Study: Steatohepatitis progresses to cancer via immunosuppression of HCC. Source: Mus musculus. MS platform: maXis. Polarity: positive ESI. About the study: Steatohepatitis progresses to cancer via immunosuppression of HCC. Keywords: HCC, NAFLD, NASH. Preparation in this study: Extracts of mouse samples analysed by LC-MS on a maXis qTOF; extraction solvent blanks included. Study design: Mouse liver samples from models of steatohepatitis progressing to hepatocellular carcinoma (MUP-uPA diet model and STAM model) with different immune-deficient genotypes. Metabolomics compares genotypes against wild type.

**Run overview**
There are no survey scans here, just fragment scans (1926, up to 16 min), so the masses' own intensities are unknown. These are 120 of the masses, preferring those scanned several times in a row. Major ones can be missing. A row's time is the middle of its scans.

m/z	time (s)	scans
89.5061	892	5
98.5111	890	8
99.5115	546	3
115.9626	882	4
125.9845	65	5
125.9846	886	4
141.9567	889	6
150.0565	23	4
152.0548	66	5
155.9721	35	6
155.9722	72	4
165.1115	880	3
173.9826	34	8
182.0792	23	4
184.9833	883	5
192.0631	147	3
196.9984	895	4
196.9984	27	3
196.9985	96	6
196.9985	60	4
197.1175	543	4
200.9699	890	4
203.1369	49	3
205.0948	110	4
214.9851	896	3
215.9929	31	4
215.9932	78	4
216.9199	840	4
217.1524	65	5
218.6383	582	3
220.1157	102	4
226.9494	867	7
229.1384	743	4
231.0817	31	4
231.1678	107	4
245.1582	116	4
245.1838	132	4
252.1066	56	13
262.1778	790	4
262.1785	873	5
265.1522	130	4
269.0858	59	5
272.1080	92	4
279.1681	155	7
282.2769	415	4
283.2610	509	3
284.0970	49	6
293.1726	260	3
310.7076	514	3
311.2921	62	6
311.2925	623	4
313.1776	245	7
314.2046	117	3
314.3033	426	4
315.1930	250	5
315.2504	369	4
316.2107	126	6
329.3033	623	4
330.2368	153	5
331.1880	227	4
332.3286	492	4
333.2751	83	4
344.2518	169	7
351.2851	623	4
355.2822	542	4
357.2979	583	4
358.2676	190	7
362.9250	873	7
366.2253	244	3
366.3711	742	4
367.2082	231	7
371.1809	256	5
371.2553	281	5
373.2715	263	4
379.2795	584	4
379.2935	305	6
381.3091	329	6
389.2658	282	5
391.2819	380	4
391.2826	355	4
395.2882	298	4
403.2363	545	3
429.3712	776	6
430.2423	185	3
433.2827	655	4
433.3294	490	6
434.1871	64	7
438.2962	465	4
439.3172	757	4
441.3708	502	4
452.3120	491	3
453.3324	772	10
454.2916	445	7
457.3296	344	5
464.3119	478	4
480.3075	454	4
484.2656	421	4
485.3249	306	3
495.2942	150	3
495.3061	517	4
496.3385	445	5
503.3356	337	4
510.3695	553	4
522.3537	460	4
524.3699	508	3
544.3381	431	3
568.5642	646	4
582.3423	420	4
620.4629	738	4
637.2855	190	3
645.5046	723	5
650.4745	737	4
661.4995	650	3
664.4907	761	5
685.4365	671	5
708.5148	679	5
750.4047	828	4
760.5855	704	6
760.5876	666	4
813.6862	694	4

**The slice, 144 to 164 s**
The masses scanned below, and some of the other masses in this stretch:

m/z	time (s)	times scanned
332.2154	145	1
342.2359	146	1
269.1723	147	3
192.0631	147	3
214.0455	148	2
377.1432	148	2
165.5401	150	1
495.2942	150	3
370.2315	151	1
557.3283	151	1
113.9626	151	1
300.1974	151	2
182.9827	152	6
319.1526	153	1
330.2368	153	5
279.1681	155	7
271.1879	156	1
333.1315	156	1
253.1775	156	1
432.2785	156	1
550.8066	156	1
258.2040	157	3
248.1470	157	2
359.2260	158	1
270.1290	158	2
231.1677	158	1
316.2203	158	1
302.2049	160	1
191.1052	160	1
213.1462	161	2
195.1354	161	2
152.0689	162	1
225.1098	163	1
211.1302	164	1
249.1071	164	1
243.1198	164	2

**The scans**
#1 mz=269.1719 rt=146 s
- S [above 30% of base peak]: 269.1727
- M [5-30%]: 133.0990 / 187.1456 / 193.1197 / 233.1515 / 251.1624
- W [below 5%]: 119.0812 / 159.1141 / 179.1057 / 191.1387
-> The ion is C15H25O4+. A better scan would help confirm this.

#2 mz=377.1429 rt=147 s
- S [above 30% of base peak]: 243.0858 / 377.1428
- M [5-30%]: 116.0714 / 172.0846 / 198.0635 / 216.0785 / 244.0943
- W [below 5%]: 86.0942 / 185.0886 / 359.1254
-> Tentatively Riboflavin, Cc1cc2nc3c(=O)[nH]c(=O)nc-3n(CC(O)C(O)C(O)CO)c2cc1C (C17H20N4O6, [M+H]+).
Chance of each structure for C17H20N4O6 [M+H]+:
  56% Riboflavin, Cc1cc2nc3c(=O)[nH]c(=O)nc-3n(CC(O)C(O)C(O)CO)c2cc1C
  8% Cc1ccc2c(nc3c(=O)[nH]c(=O)nc-3n2CC(O)C(O)C(O)CO)c1C
  36% not listed
Peak assignments:
  m/z 116.0714 C5H10NO2+
  m/z 377.1428 C17H21N4O6+ (precursor)

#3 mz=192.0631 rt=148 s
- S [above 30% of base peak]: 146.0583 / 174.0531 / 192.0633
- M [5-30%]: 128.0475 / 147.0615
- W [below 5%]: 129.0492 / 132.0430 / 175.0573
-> Likely (2-oxo-2,3-dihydro-1H-indol-3-yl)acetic acid, O=C(O)CC1C(O)=Nc2ccccc21 (C10H9NO3, [M+H]+). Class: Indoles and derivatives.
Chance of each structure for C10H9NO3 [M+H]+:
  78% (2-oxo-2,3-dihydro-1H-indol-3-yl)acetic acid, O=C(O)CC1C(O)=Nc2ccccc21
  3% 4-hydroxy-1,2-dihydroquinoline-2-carboxylic acid, O=C(O)C1C=C(O)c2ccccc2N1
  19% not listed
Peak assignments:
  m/z 146.0583 C9H8NO+ loss of CH2O2
  m/z 174.0531 C10H8NO2+ loss of H2O
  m/z 192.0633 C10H10NO3+ (precursor)

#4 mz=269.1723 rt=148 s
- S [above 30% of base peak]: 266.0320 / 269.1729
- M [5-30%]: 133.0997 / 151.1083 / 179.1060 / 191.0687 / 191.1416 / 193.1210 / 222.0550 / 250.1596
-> The ion is C15H25O4+. A better scan would help confirm this.

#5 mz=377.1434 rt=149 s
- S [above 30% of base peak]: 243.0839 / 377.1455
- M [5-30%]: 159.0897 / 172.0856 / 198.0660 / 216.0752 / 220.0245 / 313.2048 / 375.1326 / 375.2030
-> Tentatively Riboflavin, Cc1cc2nc3c(=O)[nH]c(=O)nc-3n(CC(O)C(O)C(O)CO)c2cc1C (C17H20N4O6, [M+H]+).
Chance of each structure for C17H20N4O6 [M+H]+:
  56% Riboflavin, Cc1cc2nc3c(=O)[nH]c(=O)nc-3n(CC(O)C(O)C(O)CO)c2cc1C
  9% Cc1ccc2c(nc3c(=O)[nH]c(=O)nc-3n2CC(O)C(O)C(O)CO)c1C
  35% not listed
Peak assignments:
  m/z 172.0856 C10H10N3+
  m/z 198.0660 C11H8N3O+ loss of C6H13NO5
  m/z 216.0752 C11H10N3O2+ loss of C6H11NO4
  m/z 220.0245 C10H6NO5+ loss of C7H15N3O
  m/z 377.1455 C17H21N4O6+ (precursor)

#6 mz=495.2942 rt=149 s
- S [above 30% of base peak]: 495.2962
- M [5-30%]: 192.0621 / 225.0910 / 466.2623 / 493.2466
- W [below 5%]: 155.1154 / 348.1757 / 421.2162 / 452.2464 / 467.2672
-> The ion is C28H39N4O4+. A better scan would help confirm this.

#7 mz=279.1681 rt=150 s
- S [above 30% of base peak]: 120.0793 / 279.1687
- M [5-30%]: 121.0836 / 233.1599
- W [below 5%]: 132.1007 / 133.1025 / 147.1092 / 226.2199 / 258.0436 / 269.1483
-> C15H23N2O3+; most likely C15H22N2O3 as [M+H]+. No structure assigned. A better scan would help confirm this.
Peak assignments:
  m/z 120.0793 C8H10N+ loss of C7H13NO3
  m/z 132.1007 C6H14NO2+ loss of C9H9NO
  m/z 279.1687 C15H23N2O3+ (precursor)

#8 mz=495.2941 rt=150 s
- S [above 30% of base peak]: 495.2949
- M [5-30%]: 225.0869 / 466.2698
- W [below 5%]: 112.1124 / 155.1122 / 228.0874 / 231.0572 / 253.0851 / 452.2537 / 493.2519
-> C28H39N4O4+; most likely C28H38N4O4 as [M+H]+. No structure assigned. A better scan would help confirm this.
Peak assignments:
  m/z 112.1124 C7H14N+
  m/z 225.0869 C10H13N2O4+
  m/z 253.0851 C16H13O3+
  m/z 452.2537 C26H34N3O4+ loss of C2H5N
  m/z 466.2698 C27H36N3O4+ loss of CH3N
  m/z 495.2949 C28H39N4O4+ (precursor)

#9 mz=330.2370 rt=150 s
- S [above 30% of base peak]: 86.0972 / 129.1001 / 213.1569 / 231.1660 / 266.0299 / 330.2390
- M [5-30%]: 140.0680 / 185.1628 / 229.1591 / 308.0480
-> The ion is C16H32N3O4+. A better scan would help confirm this.

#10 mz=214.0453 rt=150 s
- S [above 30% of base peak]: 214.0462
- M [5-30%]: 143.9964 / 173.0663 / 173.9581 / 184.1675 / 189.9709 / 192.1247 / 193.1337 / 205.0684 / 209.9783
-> Elutes with scan 3, and the two masses fit one molecule, C10H9NO3, as [M+H]+ there and [M+Na]+ here. So this ion is probably C10H9NNaO3+.

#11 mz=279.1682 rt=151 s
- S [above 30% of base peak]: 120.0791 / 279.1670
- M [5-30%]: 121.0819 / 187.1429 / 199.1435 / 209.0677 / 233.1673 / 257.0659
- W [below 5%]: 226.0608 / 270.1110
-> C15H23N2O3+; most likely C15H22N2O3 as [M+H]+. No structure assigned.
Chance of each structure for C15H22N2O3 [M+H]+:
  10% Phenylalanylisoleucine, CCC(C)C(NC(=O)C(N)Cc1ccccc1)C(=O)O
  3% CC(C)(C)C(NC(=O)C(N)Cc1ccccc1)C(=O)O
  87% not listed
Peak assignments:
  m/z 120.0791 C8H10N+ loss of C7H13NO3
  m/z 187.1429 C9H19N2O2+ loss of C6H4O
  m/z 199.1435 C10H19N2O2+ loss of C5H4O
  m/z 279.1670 C15H23N2O3+ (precursor)

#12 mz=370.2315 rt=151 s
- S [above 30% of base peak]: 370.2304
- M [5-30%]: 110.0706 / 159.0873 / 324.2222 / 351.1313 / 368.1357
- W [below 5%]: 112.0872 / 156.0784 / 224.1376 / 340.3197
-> Tentative composition C18H32N3O5+. A better scan would help confirm this.

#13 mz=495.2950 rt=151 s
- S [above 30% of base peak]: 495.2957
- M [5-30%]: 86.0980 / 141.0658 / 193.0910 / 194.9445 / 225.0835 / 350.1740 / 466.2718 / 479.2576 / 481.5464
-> The ion is C28H39N4O4+. A better scan would help confirm this.

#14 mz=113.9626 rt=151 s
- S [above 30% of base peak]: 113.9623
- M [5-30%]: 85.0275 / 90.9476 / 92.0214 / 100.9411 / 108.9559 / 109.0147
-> Likely iron adduct ion: FeC2H4NO+. A better scan would help confirm this.

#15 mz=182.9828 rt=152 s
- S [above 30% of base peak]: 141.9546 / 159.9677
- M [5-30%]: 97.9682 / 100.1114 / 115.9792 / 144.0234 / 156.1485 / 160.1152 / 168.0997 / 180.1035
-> Likely inorganic or metal-containing ion.

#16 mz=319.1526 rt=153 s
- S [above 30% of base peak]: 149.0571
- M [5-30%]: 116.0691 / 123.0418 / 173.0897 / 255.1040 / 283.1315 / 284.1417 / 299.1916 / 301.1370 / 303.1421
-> The ion is C18H23O5+. A better scan would help confirm this. Some main peaks are unassigned, so the spectrum may be mixed.

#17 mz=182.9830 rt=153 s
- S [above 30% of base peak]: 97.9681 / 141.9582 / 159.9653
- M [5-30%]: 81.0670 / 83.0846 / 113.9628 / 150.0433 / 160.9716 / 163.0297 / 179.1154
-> Likely inorganic or metal-containing ion.

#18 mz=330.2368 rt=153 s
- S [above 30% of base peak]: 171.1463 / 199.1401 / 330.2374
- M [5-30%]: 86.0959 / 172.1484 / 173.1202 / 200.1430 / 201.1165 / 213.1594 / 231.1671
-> Tentative composition C16H32N3O4+. A better scan would help confirm this. Some main peaks are unassigned, so the spectrum may be mixed.

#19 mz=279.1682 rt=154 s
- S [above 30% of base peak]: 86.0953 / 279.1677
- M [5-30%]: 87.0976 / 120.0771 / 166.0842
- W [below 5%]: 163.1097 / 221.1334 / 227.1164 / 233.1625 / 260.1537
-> [M+H]+ of C15H22N2O3; a weak lead is H-Ile-Phe, CCC(C)C(N)C(=O)NC(Cc1ccccc1)C(=O)O or something close to it. Class: Carboxylic acids and derivatives.
Chance of each structure for C15H22N2O3 [M+H]+:
  33% H-Ile-Phe, CCC(C)C(N)C(=O)NC(Cc1ccccc1)C(=O)O
  22% H-Leu-Phe-OH, CC(C)CC(N)C(=O)NC(Cc1ccccc1)C(=O)O
  45% not listed
Peak assignments:
  m/z 86.0953 C5H12N+ loss of C10H11NO3
  m/z 279.1677 C15H23N2O3+ (precursor)

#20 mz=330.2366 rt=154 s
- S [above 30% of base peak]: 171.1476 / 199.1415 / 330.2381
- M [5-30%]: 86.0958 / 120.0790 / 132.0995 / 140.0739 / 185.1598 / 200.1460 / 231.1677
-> The ion is C16H32N3O4+. A better scan would help confirm this.

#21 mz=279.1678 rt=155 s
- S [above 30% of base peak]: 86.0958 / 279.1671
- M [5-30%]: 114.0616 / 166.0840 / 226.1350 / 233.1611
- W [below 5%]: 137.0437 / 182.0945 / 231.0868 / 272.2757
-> [M+H]+ of C15H22N2O3; a weak lead is H-Ile-Phe, CCC(C)C(N)C(=O)NC(Cc1ccccc1)C(=O)O or something close to it. A better scan would help confirm this.
Chance of each structure for C15H22N2O3 [M+H]+:
  39% H-Ile-Phe, CCC(C)C(N)C(=O)NC(Cc1ccccc1)C(=O)O
  11% H-Leu-Phe-OH, CC(C)CC(N)C(=O)NC(Cc1ccccc1)C(=O)O
  50% not listed
Peak assignments:
  m/z 86.0958 C5H12N+ loss of C10H11NO3
  m/z 279.1671 C15H23N2O3+ (precursor)

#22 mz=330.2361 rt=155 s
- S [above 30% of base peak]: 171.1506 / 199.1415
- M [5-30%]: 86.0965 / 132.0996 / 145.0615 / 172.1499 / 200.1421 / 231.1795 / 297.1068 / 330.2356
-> Tentative composition C16H32N3O4+. A better scan would help confirm this. Some main peaks are unassigned, so the spectrum may be mixed.

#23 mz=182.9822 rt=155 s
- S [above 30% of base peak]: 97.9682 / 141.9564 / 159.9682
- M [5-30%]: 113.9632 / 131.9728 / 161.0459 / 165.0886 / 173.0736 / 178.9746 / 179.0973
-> Likely inorganic or metal-containing ion.

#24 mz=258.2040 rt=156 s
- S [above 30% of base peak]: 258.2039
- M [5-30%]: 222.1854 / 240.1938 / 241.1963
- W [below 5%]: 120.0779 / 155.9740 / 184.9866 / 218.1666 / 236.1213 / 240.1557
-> C14H28NO3+; most likely C14H27NO3 as [M+H]+. No structure assigned. A better scan would help confirm this.
Peak assignments:
  m/z 222.1854 C14H24NO+ loss of 2 H2O
  m/z 240.1938 C14H26NO2+ loss of H2O
  m/z 258.2039 C14H28NO3+ (precursor)

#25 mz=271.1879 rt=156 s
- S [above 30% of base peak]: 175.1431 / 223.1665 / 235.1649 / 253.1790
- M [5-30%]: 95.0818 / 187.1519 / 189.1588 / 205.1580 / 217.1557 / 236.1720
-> Tentative composition C15H27O4+. A better scan would help confirm this.

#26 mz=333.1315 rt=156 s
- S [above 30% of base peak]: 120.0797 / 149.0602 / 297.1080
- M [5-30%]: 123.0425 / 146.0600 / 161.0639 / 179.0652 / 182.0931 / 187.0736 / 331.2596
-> Losses from the precursor: 2 H2O to 297.1080, C6H10O4 to 187.0736.

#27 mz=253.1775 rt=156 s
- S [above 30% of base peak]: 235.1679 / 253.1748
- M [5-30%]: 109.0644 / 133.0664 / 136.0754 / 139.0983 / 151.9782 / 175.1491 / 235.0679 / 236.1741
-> The ion is C15H25O3+. A better scan would help confirm this.

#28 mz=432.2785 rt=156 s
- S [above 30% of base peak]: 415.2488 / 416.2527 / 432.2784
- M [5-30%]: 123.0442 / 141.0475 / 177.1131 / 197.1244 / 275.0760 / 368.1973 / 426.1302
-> The ion is C18H42NO10+. A better scan would help confirm this.

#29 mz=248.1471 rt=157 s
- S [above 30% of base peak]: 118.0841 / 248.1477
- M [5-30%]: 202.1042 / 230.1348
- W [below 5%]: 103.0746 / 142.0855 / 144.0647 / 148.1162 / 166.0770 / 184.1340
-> Tentative composition C11H22NO5+. A better scan would help confirm this.

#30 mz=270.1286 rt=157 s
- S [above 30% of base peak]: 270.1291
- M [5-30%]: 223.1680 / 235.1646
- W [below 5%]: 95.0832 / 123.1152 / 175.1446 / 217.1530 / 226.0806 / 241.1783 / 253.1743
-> Tentative composition C11H21NNaO5+. This ion alone may not settle the call.

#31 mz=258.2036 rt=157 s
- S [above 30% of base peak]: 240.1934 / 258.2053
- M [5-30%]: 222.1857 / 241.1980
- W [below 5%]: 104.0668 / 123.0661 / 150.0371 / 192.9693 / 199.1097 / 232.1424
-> C14H28NO3+; most likely C14H27NO3 as [M+H]+. No structure assigned. A better scan would help confirm this.
Peak assignments:
  m/z 222.1857 C14H24NO+ loss of 2 H2O
  m/z 240.1934 C14H26NO2+ loss of H2O
  m/z 258.2053 C14H28NO3+ (precursor)

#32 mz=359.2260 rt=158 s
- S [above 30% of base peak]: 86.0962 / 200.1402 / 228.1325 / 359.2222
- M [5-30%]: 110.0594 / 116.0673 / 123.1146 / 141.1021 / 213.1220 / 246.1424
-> Formula candidates: C16H31N4O5+ 0.12. Small ions: 86.0962 C5H12N+. Possible markers: 86.0962 (leucine or isoleucine immonium).

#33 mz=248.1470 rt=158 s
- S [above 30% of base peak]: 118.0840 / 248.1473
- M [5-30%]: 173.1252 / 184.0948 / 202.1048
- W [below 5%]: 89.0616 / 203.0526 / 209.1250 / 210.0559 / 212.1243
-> Tentative composition C11H22NO5+. A better scan would help confirm this.

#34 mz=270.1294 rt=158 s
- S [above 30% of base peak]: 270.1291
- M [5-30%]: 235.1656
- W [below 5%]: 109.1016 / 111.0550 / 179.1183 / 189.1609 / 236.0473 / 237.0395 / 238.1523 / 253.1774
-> Tentative composition C11H21NNaO5+. This ion alone may not settle the call.

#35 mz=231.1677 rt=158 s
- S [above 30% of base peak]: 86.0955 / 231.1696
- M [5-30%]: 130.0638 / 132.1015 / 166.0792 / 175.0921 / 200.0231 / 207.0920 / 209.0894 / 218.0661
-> The ion is C11H23N2O3+. A better scan would help confirm this.

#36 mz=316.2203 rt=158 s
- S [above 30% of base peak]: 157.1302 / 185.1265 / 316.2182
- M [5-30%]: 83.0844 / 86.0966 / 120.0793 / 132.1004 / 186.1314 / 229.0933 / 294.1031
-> Tentative composition C15H30N3O4+. A better scan would help confirm this.

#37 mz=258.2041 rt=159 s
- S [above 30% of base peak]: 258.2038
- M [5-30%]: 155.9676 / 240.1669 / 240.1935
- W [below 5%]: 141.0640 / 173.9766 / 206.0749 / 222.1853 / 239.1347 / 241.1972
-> Tentative composition C14H28NO3+. A better scan would help confirm this.

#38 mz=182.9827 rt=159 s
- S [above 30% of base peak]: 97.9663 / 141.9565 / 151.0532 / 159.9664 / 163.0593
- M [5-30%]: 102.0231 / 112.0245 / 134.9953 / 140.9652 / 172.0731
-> Likely inorganic or metal-containing ion. A better scan would help confirm this.

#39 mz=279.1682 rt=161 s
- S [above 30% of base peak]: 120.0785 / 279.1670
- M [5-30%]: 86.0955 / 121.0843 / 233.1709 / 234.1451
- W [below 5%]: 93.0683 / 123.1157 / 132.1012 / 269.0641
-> [M+H]+ of C15H22N2O3; probably Phenylalanylisoleucine, CCC(C)C(NC(=O)C(N)Cc1ccccc1)C(=O)O or a near isomer.
Peak assignments:
  m/z 86.0955 C5H12N+ loss of C10H11NO3
  m/z 123.1157 C9H15+ loss of C6H8N2O3
  m/z 279.1670 C15H23N2O3+ (precursor)

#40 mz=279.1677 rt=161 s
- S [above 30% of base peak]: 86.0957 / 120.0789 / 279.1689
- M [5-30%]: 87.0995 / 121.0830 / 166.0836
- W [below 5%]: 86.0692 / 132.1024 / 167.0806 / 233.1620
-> [M+H]+ of C15H22N2O3; a weak lead is H-Leu-Phe-OH, CC(C)CC(N)C(=O)NC(Cc1ccccc1)C(=O)O or something close to it.
Peak assignments:
  m/z 86.0957 C5H12N+ loss of C10H11NO3
  m/z 120.0789 C8H10N+ loss of C7H13NO3
  m/z 132.1024 C6H14NO2+ loss of C9H9NO
  m/z 279.1689 C15H23N2O3+ (precursor)

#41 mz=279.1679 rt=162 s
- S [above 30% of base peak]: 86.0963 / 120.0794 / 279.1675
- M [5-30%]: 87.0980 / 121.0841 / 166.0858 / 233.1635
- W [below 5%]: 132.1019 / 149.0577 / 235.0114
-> [M+H]+ of C15H22N2O3; probably H-Ile-Phe, CCC(C)C(N)C(=O)NC(Cc1ccccc1)C(=O)O or a near isomer.
Chance of each structure for C15H22N2O3 [M+H]+:
  34% H-Ile-Phe, CCC(C)C(N)C(=O)NC(Cc1ccccc1)C(=O)O
  22% H-Leu-Phe-OH, CC(C)CC(N)C(=O)NC(Cc1ccccc1)C(=O)O
  44% not listed
Peak assignments:
  m/z 86.0963 C5H12N+ loss of C10H11NO3
  m/z 120.0794 C8H10N+ loss of C7H13NO3
  m/z 132.1019 C6H14NO2+ loss of C9H9NO
  m/z 166.0858 C9H12NO2+ loss of C6H11NO
  m/z 233.1635 C14H21N2O+ loss of CH2O2
  m/z 279.1675 C15H23N2O3+ (precursor)

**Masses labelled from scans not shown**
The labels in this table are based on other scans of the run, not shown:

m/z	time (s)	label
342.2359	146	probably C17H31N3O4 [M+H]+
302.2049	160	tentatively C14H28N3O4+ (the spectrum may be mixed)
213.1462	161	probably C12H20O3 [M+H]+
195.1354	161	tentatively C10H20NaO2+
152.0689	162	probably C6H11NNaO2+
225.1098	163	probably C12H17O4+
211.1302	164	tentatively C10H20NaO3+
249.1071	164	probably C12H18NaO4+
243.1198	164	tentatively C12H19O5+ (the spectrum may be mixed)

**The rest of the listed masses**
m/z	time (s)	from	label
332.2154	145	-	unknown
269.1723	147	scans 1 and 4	probably C15H25O4+
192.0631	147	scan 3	likely (2-oxo-2,3-dihydro-1H-indol-3-yl)acetic acid, C10H9NO3 [M+H]+
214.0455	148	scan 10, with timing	probably [M+Na]+ of the molecule that gives 192.0631 (likely (2-oxo-2,3-dihydro-1H-indol-3-yl)acetic acid)
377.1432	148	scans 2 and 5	tentatively Riboflavin, C17H20N4O6 [M+H]+
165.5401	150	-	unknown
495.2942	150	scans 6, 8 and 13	probably C28H38N4O4 [M+H]+
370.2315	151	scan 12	tentatively C18H32N3O5+
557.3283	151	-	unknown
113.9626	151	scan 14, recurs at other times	probably an iron adduct ion (perhaps background, or a peak's tail)
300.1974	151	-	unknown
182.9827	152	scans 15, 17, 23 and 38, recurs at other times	probably an inorganic or metal-containing ion (perhaps background, or a peak's tail)
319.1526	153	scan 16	probably C18H23O5+ (the spectrum may be mixed)
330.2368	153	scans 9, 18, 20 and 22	probably C16H32N3O4+
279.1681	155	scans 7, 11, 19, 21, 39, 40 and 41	likely Phenylalanylisoleucine or an isomer, C15H22N2O3 [M+H]+
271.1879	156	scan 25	tentatively C15H27O4+
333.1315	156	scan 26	unknown
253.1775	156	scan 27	probably C15H25O3+
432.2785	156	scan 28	probably C18H42NO10+
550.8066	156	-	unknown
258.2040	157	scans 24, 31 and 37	probably C14H27NO3 [M+H]+
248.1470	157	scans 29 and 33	tentatively C11H22NO5+
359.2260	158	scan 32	unknown
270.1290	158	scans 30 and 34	tentatively C11H21NNaO5+
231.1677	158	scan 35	probably C11H23N2O3+
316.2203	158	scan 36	tentatively C15H30N3O4+
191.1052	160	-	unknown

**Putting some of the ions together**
- At 147 s, 2 masses probably come from one molecule, likely (2-oxo-2,3-dihydro-1H-indol-3-yl)acetic acid (C10H9NO3): 192.0631 [M+H]+ and 214.0455 [M+Na]+.